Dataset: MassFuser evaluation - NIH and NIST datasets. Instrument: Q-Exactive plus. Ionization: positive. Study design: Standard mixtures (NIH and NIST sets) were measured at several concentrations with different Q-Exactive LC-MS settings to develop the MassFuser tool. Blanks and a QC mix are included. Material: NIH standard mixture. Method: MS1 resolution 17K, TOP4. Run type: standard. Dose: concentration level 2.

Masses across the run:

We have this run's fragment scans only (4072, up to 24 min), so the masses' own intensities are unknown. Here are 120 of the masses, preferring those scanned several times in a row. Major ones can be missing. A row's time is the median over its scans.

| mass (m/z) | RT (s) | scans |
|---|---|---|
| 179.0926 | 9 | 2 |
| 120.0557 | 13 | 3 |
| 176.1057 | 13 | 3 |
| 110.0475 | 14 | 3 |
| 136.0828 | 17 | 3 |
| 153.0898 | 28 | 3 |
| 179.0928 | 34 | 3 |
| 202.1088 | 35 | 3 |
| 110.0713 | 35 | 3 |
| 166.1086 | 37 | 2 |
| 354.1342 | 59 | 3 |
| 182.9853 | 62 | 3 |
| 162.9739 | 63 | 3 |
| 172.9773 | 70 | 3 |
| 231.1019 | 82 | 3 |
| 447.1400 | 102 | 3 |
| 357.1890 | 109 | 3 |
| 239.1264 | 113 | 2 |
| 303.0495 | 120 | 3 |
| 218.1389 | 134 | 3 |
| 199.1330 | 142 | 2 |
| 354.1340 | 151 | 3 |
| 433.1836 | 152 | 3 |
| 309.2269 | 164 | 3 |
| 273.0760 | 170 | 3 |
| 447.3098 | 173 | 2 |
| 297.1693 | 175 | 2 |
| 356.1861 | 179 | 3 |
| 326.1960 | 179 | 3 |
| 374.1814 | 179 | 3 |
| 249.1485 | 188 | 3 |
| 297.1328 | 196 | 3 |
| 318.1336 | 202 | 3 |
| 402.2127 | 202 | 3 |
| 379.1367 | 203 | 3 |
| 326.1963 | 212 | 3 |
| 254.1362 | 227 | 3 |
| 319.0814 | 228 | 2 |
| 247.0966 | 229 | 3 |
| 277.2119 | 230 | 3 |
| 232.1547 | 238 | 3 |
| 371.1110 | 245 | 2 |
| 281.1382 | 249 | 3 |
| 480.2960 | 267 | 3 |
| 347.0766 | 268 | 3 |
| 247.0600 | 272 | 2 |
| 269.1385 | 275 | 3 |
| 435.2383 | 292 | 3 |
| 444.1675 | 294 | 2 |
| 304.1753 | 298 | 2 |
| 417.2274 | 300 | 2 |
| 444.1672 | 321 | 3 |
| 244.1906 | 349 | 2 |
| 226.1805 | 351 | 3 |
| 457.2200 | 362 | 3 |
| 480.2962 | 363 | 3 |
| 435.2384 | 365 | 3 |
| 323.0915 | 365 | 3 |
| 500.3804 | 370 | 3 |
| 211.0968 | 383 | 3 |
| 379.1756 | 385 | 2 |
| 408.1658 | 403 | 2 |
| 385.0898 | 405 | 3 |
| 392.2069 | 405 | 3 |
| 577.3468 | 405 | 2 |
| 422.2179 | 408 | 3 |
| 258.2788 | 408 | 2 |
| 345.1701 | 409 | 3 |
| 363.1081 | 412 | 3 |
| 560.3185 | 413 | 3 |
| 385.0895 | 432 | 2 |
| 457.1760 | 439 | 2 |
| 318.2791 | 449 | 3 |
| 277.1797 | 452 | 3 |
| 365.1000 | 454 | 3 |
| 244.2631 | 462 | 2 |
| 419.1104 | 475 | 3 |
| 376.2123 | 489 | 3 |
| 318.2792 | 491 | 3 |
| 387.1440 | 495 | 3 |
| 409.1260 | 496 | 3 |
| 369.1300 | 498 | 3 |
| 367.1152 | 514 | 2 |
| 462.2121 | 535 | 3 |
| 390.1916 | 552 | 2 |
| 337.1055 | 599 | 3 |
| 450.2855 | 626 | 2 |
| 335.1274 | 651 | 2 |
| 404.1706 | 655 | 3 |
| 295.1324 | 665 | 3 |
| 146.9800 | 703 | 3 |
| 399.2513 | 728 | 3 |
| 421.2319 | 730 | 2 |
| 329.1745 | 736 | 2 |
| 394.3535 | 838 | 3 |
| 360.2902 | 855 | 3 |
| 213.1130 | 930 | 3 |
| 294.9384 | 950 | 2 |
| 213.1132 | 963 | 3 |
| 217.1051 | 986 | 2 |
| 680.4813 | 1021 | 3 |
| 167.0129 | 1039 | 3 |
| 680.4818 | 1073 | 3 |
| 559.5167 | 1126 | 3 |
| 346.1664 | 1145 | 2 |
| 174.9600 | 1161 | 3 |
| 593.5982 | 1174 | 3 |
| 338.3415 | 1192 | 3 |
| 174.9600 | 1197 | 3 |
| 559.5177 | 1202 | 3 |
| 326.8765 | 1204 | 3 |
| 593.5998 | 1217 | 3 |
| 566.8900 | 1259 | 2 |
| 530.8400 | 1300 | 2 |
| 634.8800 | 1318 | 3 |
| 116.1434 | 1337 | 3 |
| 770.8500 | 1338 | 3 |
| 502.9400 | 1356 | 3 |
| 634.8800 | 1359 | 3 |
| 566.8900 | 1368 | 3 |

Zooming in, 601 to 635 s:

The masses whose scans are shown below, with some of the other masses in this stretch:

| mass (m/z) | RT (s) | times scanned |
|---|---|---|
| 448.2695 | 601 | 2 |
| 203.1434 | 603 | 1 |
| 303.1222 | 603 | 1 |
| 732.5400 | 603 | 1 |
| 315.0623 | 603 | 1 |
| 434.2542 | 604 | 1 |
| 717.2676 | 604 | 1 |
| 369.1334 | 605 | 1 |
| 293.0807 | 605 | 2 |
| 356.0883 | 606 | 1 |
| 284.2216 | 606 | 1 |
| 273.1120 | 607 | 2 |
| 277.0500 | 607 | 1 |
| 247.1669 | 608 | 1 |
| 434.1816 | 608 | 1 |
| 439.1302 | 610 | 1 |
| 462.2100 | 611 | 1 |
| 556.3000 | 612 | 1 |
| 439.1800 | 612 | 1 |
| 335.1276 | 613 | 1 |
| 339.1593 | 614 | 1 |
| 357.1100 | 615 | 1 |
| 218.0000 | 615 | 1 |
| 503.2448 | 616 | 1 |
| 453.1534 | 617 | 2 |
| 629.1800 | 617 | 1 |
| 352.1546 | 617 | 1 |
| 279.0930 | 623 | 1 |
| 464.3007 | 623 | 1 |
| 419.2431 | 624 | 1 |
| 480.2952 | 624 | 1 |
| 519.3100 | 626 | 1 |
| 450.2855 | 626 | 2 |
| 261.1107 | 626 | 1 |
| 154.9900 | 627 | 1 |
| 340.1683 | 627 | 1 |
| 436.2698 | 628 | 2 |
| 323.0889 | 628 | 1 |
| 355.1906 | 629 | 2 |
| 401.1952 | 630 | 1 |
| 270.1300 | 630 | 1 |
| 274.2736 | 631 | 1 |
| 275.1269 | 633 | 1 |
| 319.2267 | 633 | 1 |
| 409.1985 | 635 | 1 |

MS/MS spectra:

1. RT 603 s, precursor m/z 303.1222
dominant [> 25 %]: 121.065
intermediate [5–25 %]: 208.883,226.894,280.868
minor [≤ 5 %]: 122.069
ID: Tentatively COc1ccc(CCC(=O)c2c(O)cc(OC)cc2O)cc1 or a related isomer (C17H18O5, [M+H]+).
Structure candidates for C17H18O5 [M+H]+, most likely first:
32% COc1ccc(CCC(=O)c2c(O)cc(OC)cc2O)cc1
68% not listed
Annotated peaks:
121.065: C8H9O+ loss of C9H10O4

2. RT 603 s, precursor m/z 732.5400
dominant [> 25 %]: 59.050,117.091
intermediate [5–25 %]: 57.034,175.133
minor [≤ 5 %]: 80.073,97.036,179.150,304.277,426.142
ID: Ranked ion formulas (unconfirmed): C43H74NO8+, score 0.56. Top candidate: [M+H]+ of C43H73NO8. Assuming C43H74NO8+: assigned ions: 175.133 C9H19O3+, 117.091 C6H13O2+, 59.050 C3H7O+, 57.034 C3H5O+. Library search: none.

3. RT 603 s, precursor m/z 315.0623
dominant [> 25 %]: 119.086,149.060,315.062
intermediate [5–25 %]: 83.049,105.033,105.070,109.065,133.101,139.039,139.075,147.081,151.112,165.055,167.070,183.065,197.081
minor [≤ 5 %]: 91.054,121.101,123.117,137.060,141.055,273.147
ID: Composition C18H12NaO4+; not identified further. This ion alone may not settle the call.

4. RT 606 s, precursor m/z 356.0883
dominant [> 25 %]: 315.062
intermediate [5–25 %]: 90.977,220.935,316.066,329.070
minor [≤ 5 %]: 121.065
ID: Ranked ion formulas (unconfirmed): C15H16F2N3O3S+, score 0.89. Top candidate: [M+H]+ of C15H15F2N3O3S. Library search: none.

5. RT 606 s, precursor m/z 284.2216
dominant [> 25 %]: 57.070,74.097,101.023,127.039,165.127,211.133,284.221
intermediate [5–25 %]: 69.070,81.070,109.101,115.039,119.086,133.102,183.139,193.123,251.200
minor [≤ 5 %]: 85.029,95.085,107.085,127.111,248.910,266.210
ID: Composition C16H30NO3+; not identified further.
Annotated peaks:
284.221: C16H30NO3+ precursor
211.133: C12H19O3+ loss of C4H11N
183.139: C11H19O2+ loss of C5H11NO
165.127: C11H17O+ loss of C5H13NO2
133.102: C10H13+
127.039: C6H7O3+ loss of C10H23N
119.086: C9H11+
115.039: C5H7O3+ loss of C11H23N
109.101: C8H13+ loss of C8H17NO3
107.085: C8H11+ loss of C8H19NO3
101.023: C4H5O3+ loss of C12H25N
95.085: C7H11+ loss of C9H19NO3
85.029: C4H5O2+ loss of C12H25NO
81.070: C6H9+
74.097: C4H12N+
69.070: C5H9+
57.070: C4H9+

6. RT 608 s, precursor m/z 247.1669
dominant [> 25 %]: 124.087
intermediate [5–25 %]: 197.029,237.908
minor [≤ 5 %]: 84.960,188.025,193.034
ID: Tentative composition C12H19N6+.
Annotated peaks:
124.087: C6H10N3+ loss of C6H9N3

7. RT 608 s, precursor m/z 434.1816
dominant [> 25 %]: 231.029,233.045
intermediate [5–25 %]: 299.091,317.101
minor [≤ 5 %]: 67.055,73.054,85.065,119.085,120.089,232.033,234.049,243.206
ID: Likely formula C22H24O8 ([M+NH4]+, ion C22H28NO8+). Class: Coumarins and derivatives.
Annotated peaks:
317.101: C17H17O6+ loss of C5H11NO2
299.091: C17H15O5+ loss of C5H13NO3
233.045: C12H9O5+
231.029: C12H7O5+
119.085: C9H11+

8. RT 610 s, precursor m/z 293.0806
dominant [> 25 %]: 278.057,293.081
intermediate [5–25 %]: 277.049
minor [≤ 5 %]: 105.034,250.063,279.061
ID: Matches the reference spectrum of karanjin. Formula C18H12O4, ion [M+H]+, structure COc1c(-c2ccccc2)oc2c(ccc3occc32)c1=O.
Annotated peaks:
293.081: C18H13O4+ precursor
278.057: C17H10O4+•
277.049: C17H9O4+ loss of CH4
105.034: C7H5O+ loss of C11H8O3

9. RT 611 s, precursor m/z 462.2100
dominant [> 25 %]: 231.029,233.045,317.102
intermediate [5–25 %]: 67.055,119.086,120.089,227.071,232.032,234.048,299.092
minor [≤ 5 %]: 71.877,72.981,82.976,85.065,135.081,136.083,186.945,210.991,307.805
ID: Fragments with one fitting formula: 119.086 C9H11+, 67.055 C5H7+. No confident formula. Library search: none.

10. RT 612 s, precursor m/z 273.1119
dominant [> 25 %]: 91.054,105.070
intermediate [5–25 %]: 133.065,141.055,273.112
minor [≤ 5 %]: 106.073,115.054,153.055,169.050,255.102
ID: Likely formula C16H16O4 ([M+H]+, ion C16H17O4+). Class: Linear 1,3-diarylpropanoids.
Annotated peaks:
273.112: C16H17O4+ precursor
255.102: C16H15O3+ loss of H2O
141.055: C7H9O3+ loss of C9H8O
133.065: C9H9O+ loss of C7H8O3
105.070: C8H9+ loss of C8H8O4
91.054: C7H7+ loss of C9H10O4

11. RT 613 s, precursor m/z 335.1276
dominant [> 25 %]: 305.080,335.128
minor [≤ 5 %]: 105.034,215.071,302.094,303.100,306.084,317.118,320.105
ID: [M+H]+, C21H18O4, COc1cc2c(c3oc(-c4ccccc4)cc(=O)c13)C=CC(C)(C)O2, Isopongaflavone [level 2] The spectrum does not separate it from pongaflavone (COc1c(-c2ccccc2)oc2c3c(ccc2c1=O)OC(C)(C)C=C3). Belongs to Phenylpropanoids and polyketides > Flavonoids.
Annotated peaks:
335.128: C21H19O4+ precursor
317.118: C21H17O3+ loss of H2O
305.080: C19H13O4+ loss of C2H6
215.071: C13H11O3+ loss of C8H8O
105.034: C7H5O+

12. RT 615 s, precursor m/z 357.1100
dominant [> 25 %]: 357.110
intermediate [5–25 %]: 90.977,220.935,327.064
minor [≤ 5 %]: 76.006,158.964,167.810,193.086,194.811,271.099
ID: Comes out with scan 11, and together they fit one molecule, C21H18O4, as [M+H]+ there and [M+Na]+ here. So this ion is probably C21H18NaO4+.

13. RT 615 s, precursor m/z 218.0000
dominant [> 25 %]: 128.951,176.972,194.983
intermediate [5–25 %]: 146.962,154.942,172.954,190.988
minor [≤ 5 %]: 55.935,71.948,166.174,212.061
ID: Likely inorganic or metal-containing ion.

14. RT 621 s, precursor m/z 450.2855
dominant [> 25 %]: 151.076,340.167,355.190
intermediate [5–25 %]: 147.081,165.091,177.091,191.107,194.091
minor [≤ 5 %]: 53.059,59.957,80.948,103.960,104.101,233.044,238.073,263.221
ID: Likely formula C25H36O6 ([M+NH4]+, ion C25H40NO6+).
Annotated peaks:
355.190: C22H27O4+
263.221: C14H31O4+ loss of C11H9NO2
233.044: C12H9O5+
191.107: C12H15O2+
177.091: C11H13O2+
165.091: C10H13O2+
151.076: C9H11O2+
147.081: C10H11O+

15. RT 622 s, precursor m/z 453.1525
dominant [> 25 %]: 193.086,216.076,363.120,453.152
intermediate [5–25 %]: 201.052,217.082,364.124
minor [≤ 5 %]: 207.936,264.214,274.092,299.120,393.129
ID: Likely formula C23H26O8 ([M+Na]+, ion C23H26NaO8+). Class: Benzene and substituted derivatives.
Structure candidates for C23H26O8 [M+Na]+, most likely first:
9% C=CCc1cc(OC)c(OC(CO)C(OC(C)=O)c2ccc3c(c2)OCO3)c(OC)c1 (in silico)
4% C=CCc1cc(OC)c(OC(C)C(OC(C)=O)c2cc(O)c3c(c2)OCO3)c(OC)c1 (in silico)
3% C=CCc1cc(OC)c(OC(C)C(OC(C)=O)c2cc3c(cc2O)OCO3)c(OC)c1 (in silico)
84% not listed
Annotated peaks:
453.152: C23H26NaO8+ precursor
363.120: C20H20NaO5+ loss of C3H6O3
216.076: C11H13NaO3+•
201.052: C10H10NaO3+
193.086: C11H13O3+

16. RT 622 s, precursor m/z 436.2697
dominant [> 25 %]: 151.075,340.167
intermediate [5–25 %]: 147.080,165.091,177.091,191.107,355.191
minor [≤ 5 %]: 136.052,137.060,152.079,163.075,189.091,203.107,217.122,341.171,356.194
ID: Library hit: 4-[(2R,3R)-3-[(3,4-dimethoxyphenyl)methyl]-4-methoxy-2-(methoxymethyl)butyl]-1,2-dimethoxybenzene; C24H34O6; [M+NH4]+; COCC(Cc1ccc(OC)c(OC)c1)C(COC)Cc1ccc(OC)c(OC)c1. Belongs to Lignans, neolignans and related compounds > Dibenzylbutane lignans.
Annotated peaks:
355.191: C22H27O4+
340.167: C21H24O4+•
217.122: C14H17O2+
203.107: C13H15O2+
191.107: C12H15O2+
189.091: C12H13O2+
177.091: C11H13O2+
165.091: C10H13O2+
163.075: C10H11O2+
151.075: C9H11O2+ (piece *Cc1ccc(OC)c(OC)c1)
147.080: C10H11O+
137.060: C8H9O2+ (piece *c1ccc(OC)c(OC)c1)

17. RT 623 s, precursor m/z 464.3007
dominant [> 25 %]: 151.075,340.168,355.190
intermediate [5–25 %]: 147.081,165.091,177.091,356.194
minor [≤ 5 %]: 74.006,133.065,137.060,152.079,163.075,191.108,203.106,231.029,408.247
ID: Likely formula C26H38O6 ([M+NH4]+, ion C26H42NO6+). Class: Dibenzylbutane lignans.
Annotated peaks:
177.091: C11H13O2+
165.091: C10H13O2+
151.075: C9H11O2+
147.081: C10H11O+

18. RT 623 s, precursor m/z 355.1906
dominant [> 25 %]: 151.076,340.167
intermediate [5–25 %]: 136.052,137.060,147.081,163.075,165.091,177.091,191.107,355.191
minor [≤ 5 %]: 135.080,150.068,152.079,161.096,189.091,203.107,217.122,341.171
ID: Composition C22H27O4+; not identified further.
Annotated peaks:
355.191: C22H27O4+ precursor
340.167: C21H24O4+•
191.107: C12H15O2+ loss of C10H12O2
177.091: C11H13O2+ loss of C11H14O2
165.091: C10H13O2+ loss of C12H14O2
163.075: C10H11O2+ loss of C12H16O2
151.076: C9H11O2+
147.081: C10H11O+
137.060: C8H9O2+

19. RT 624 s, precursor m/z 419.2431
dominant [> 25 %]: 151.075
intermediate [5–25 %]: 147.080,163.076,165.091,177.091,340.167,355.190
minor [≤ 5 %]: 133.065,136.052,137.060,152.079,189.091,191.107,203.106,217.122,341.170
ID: Appears at about the same time as scan 16, and together they fit one molecule, C24H34O6, as [M+NH4]+ there and [M+H]+ here. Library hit: 4-[(2R,3R)-3-[(3,4-dimethoxyphenyl)methyl]-4-methoxy-2-(methoxymethyl)butyl]-1,2-dimethoxybenzene; C24H34O6; [M+H]+; COCC(Cc1ccc(OC)c(OC)c1)C(COC)Cc1ccc(OC)c(OC)c1.
Annotated peaks:
355.190: C22H27O4+
340.167: C21H24O4+•
217.122: C14H17O2+
203.106: C13H15O2+
191.107: C12H15O2+
189.091: C12H13O2+
177.091: C11H13O2+
165.091: C10H13O2+
163.076: C10H11O2+
151.075: C9H11O2+ (piece *Cc1ccc(OC)c(OC)c1)
147.080: C10H11O+
137.060: C8H9O2+ (piece *c1ccc(OC)c(OC)c1)
133.065: C9H9O+

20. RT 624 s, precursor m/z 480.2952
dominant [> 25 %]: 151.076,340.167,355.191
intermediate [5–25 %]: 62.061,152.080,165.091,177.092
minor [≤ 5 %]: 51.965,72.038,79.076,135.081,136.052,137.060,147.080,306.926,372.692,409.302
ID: Tentative composition C26H42NO7+. This scan alone may not settle the call.
Annotated peaks:
177.092: C11H13O2+
165.091: C10H13O2+
151.076: C9H11O2+
147.080: C10H11O+
137.060: C8H9O2+
62.061: C2H8NO+

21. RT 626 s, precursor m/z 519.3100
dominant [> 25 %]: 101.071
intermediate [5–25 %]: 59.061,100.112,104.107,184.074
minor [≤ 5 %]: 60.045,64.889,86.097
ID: Fragments with one fitting formula: 104.107 C5H14NO+, 101.071 C4H9N2O+, 100.112 C6H14N+, 59.061 C2H7N2+. Ranked ion formulas (unconfirmed): C25H47N2O7S+, score 0.18. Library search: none.

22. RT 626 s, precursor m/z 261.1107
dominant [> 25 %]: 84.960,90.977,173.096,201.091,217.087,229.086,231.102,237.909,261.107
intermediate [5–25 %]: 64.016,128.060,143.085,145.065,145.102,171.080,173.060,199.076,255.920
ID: Composition C15H17O4+; not identified further.
Structure candidates, most likely first:
15% Antrocamphin O, C=C(C)C#Cc1c(C)c(OC)c2c(c1OC)OCO2 as [M+H]+
4% COCOc1cc2c(c(OC)c1C=O)C=CC(C)(C)O2 as [M+H-H2O]+
3% Benzocamphorin B, C=C(C)C#Cc1c(C)c(OC)c(OC)c2c1OCO2 as [M+H]+
3% COCOc1cc(OC)c2c(c1C=O)OC(C)(C)C=C2 as [M+H-H2O]+
75% not listed
Annotated peaks:
231.102: C14H15O3+ loss of CH2O
229.086: C14H13O3+ loss of CH4O
217.087: C13H13O3+ loss of C2H4O
201.091: C13H13O2+ loss of C2H4O2
199.076: C13H11O2+ loss of C2H6O2
173.096: C12H13O+ loss of C3H4O3
173.060: C11H9O2+ loss of C4H8O2
171.080: C12H11O+ loss of C3H6O3
145.102: C11H13+ loss of C4H4O4
145.065: C10H9O+ loss of C5H8O3
143.085: C11H11+ loss of C4H6O4

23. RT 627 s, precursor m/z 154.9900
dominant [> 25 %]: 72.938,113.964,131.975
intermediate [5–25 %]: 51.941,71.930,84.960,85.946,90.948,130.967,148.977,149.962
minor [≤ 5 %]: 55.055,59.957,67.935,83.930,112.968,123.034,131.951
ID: Likely inorganic or metal-containing ion.

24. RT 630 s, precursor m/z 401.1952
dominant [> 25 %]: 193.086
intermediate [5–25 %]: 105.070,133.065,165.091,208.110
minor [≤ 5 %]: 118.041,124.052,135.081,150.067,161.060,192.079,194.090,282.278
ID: Putatively 2-(4-Allyl-2,6-dimethoxyphenoxy)-1-(3,4,5-trimethoxyphenyl)-1-propanol (C23H30O7, [M+H-H2O]+): C=CCc1cc(OC)c(OC(C)C(O)c2cc(OC)c(OC)c(OC)c2)c(OC)c1. (Lignans, neolignans and related compounds).
Annotated peaks:
208.110: C12H16O3+•
193.086: C11H13O3+ (piece *Oc1c(OC)cc(CC=C)cc1OC)
165.091: C10H13O2+
161.060: C10H9O2+
135.081: C9H11O+
133.065: C9H9O+
105.070: C8H9+

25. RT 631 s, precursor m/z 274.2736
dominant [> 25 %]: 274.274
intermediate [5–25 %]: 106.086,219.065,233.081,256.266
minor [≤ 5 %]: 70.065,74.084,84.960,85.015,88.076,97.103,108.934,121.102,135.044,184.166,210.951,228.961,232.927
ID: Composition C16H36NO2+; not identified further. This scan alone may not settle the call.

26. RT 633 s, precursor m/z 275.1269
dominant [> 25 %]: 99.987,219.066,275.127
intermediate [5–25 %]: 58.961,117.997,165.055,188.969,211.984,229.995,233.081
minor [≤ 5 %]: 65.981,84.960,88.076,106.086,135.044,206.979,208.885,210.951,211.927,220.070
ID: Tentative composition C16H19O4+. This scan alone may not settle the call.

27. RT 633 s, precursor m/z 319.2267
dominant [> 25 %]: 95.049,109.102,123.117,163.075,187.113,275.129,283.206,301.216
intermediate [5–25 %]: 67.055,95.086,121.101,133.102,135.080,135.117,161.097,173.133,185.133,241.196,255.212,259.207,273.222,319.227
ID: Composition C20H31O3+; not identified further.
Annotated peaks:
319.227: C20H31O3+ precursor
301.216: C20H29O2+ loss of H2O
283.206: C20H27O+ loss of 2 H2O
273.222: C19H29O+ loss of CH2O2
259.207: C18H27O+ loss of C2H4O2
255.212: C19H27+ loss of CH2O2 + H2O
241.196: C18H25+ loss of C2H6O3
187.113: C13H15O+ loss of C7H16O2
185.133: C14H17+ loss of C6H14O3
173.133: C13H17+ loss of C7H14O3
163.075: C10H11O2+ loss of C10H20O
161.097: C11H13O+ loss of C9H18O2
135.117: C10H15+ loss of C10H16O3
135.080: C9H11O+ loss of C11H20O2
133.102: C10H13+ loss of C10H18O3
123.117: C9H15+ loss of C11H16O3
121.101: C9H13+ loss of C11H18O3
109.102: C8H13+
95.086: C7H11+
95.049: C6H7O+
67.055: C5H7+

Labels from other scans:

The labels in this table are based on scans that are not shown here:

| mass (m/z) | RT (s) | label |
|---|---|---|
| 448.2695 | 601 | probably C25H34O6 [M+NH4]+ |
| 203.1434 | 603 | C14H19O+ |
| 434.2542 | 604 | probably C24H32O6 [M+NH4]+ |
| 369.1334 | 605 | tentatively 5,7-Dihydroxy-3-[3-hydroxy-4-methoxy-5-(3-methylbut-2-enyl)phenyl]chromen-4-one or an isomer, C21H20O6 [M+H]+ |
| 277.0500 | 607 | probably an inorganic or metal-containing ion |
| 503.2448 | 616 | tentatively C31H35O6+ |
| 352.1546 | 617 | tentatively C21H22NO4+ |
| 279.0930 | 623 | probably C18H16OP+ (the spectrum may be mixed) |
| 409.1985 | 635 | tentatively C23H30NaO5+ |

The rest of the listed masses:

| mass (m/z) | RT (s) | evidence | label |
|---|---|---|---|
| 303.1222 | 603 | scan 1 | tentatively COc1ccc(CCC(=O)c2c(O)cc(OC)cc2O)cc1 or an isomer, C17H18O5 [M+H]+ |
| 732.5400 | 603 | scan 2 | not assigned |
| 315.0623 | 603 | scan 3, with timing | probably [M+Na]+ of the molecule that gives 293.0807 (putatively karanjin) |
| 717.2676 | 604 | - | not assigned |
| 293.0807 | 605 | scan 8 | putatively karanjin, C18H12O4 [M+H]+ |
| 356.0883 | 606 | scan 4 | not assigned |
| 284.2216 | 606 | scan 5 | C16H30NO3+ |
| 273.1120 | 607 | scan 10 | probably C16H16O4 [M+H]+ |
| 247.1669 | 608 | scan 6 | tentatively C12H19N6+ |
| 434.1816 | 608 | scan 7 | probably C22H24O8 [M+NH4]+ |
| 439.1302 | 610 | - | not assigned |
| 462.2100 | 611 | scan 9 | not assigned |
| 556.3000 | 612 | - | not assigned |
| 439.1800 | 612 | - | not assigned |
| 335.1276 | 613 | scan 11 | putatively Isopongaflavone or an isomer, C21H18O4 [M+H]+ |
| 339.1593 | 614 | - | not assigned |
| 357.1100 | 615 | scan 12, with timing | probably [M+Na]+ of the molecule that gives 335.1276 (putatively Isopongaflavone or an isomer) |
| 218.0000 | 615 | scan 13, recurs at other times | probably an inorganic or metal-containing ion (perhaps background, or a peak's tail) |
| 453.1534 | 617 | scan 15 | probably C23H26O8 [M+Na]+ |
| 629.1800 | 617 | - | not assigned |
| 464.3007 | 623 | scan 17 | probably C26H38O6 [M+NH4]+ |
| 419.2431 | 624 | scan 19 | putatively 4-[(2R,3R)-3-[(3,4-dimethoxyphenyl)methyl]-4-methoxy-2-(methoxymethyl)butyl]-1,2-dimethoxybenzene, C24H34O6 [M+H]+ |
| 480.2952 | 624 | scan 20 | tentatively C26H42NO7+ |
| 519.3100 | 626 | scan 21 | not assigned |
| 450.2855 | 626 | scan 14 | probably C25H36O6 [M+NH4]+ |
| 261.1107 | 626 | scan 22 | C15H17O4+ |
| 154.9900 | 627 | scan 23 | probably an inorganic or metal-containing ion |
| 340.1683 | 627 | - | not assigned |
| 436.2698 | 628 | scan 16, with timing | probably [M+NH4]+ of the molecule that gives 419.2431 (C24H34O6) |
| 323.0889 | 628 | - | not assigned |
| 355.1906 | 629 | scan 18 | C22H27O4+ |
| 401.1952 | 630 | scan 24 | putatively 2-(4-Allyl-2,6-dimethoxyphenoxy)-1-(3,4,5-trimethoxyphenyl)-1-propanol, C23H30O7 [M+H-H2O]+ |
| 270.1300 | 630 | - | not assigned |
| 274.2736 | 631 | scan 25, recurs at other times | probably C16H36NO2+ (perhaps background, or a peak's tail) |
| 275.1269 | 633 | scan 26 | tentatively C16H19O4+ |
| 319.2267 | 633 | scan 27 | C20H31O3+ |

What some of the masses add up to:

- At 605 s, 2 masses probably come from one molecule, putatively karanjin (C18H12O4): 293.0807 [M+H]+ and 315.0623 [M+Na]+.
- At 613 s, 2 masses probably come from one molecule, putatively Isopongaflavone or an isomer (C21H18O4): 335.1276 [M+H]+ and 357.1100 [M+Na]+.
- At 624 s, 2 masses probably come from one molecule, putatively 4-[(2R,3R)-3-[(3,4-dimethoxyphenyl)methyl]-4-methoxy-2-(methoxymethyl)butyl]-1,2-dimethoxybenzene (C24H34O6): 419.2431 [M+H]+ and 436.2698 [M+NH4]+.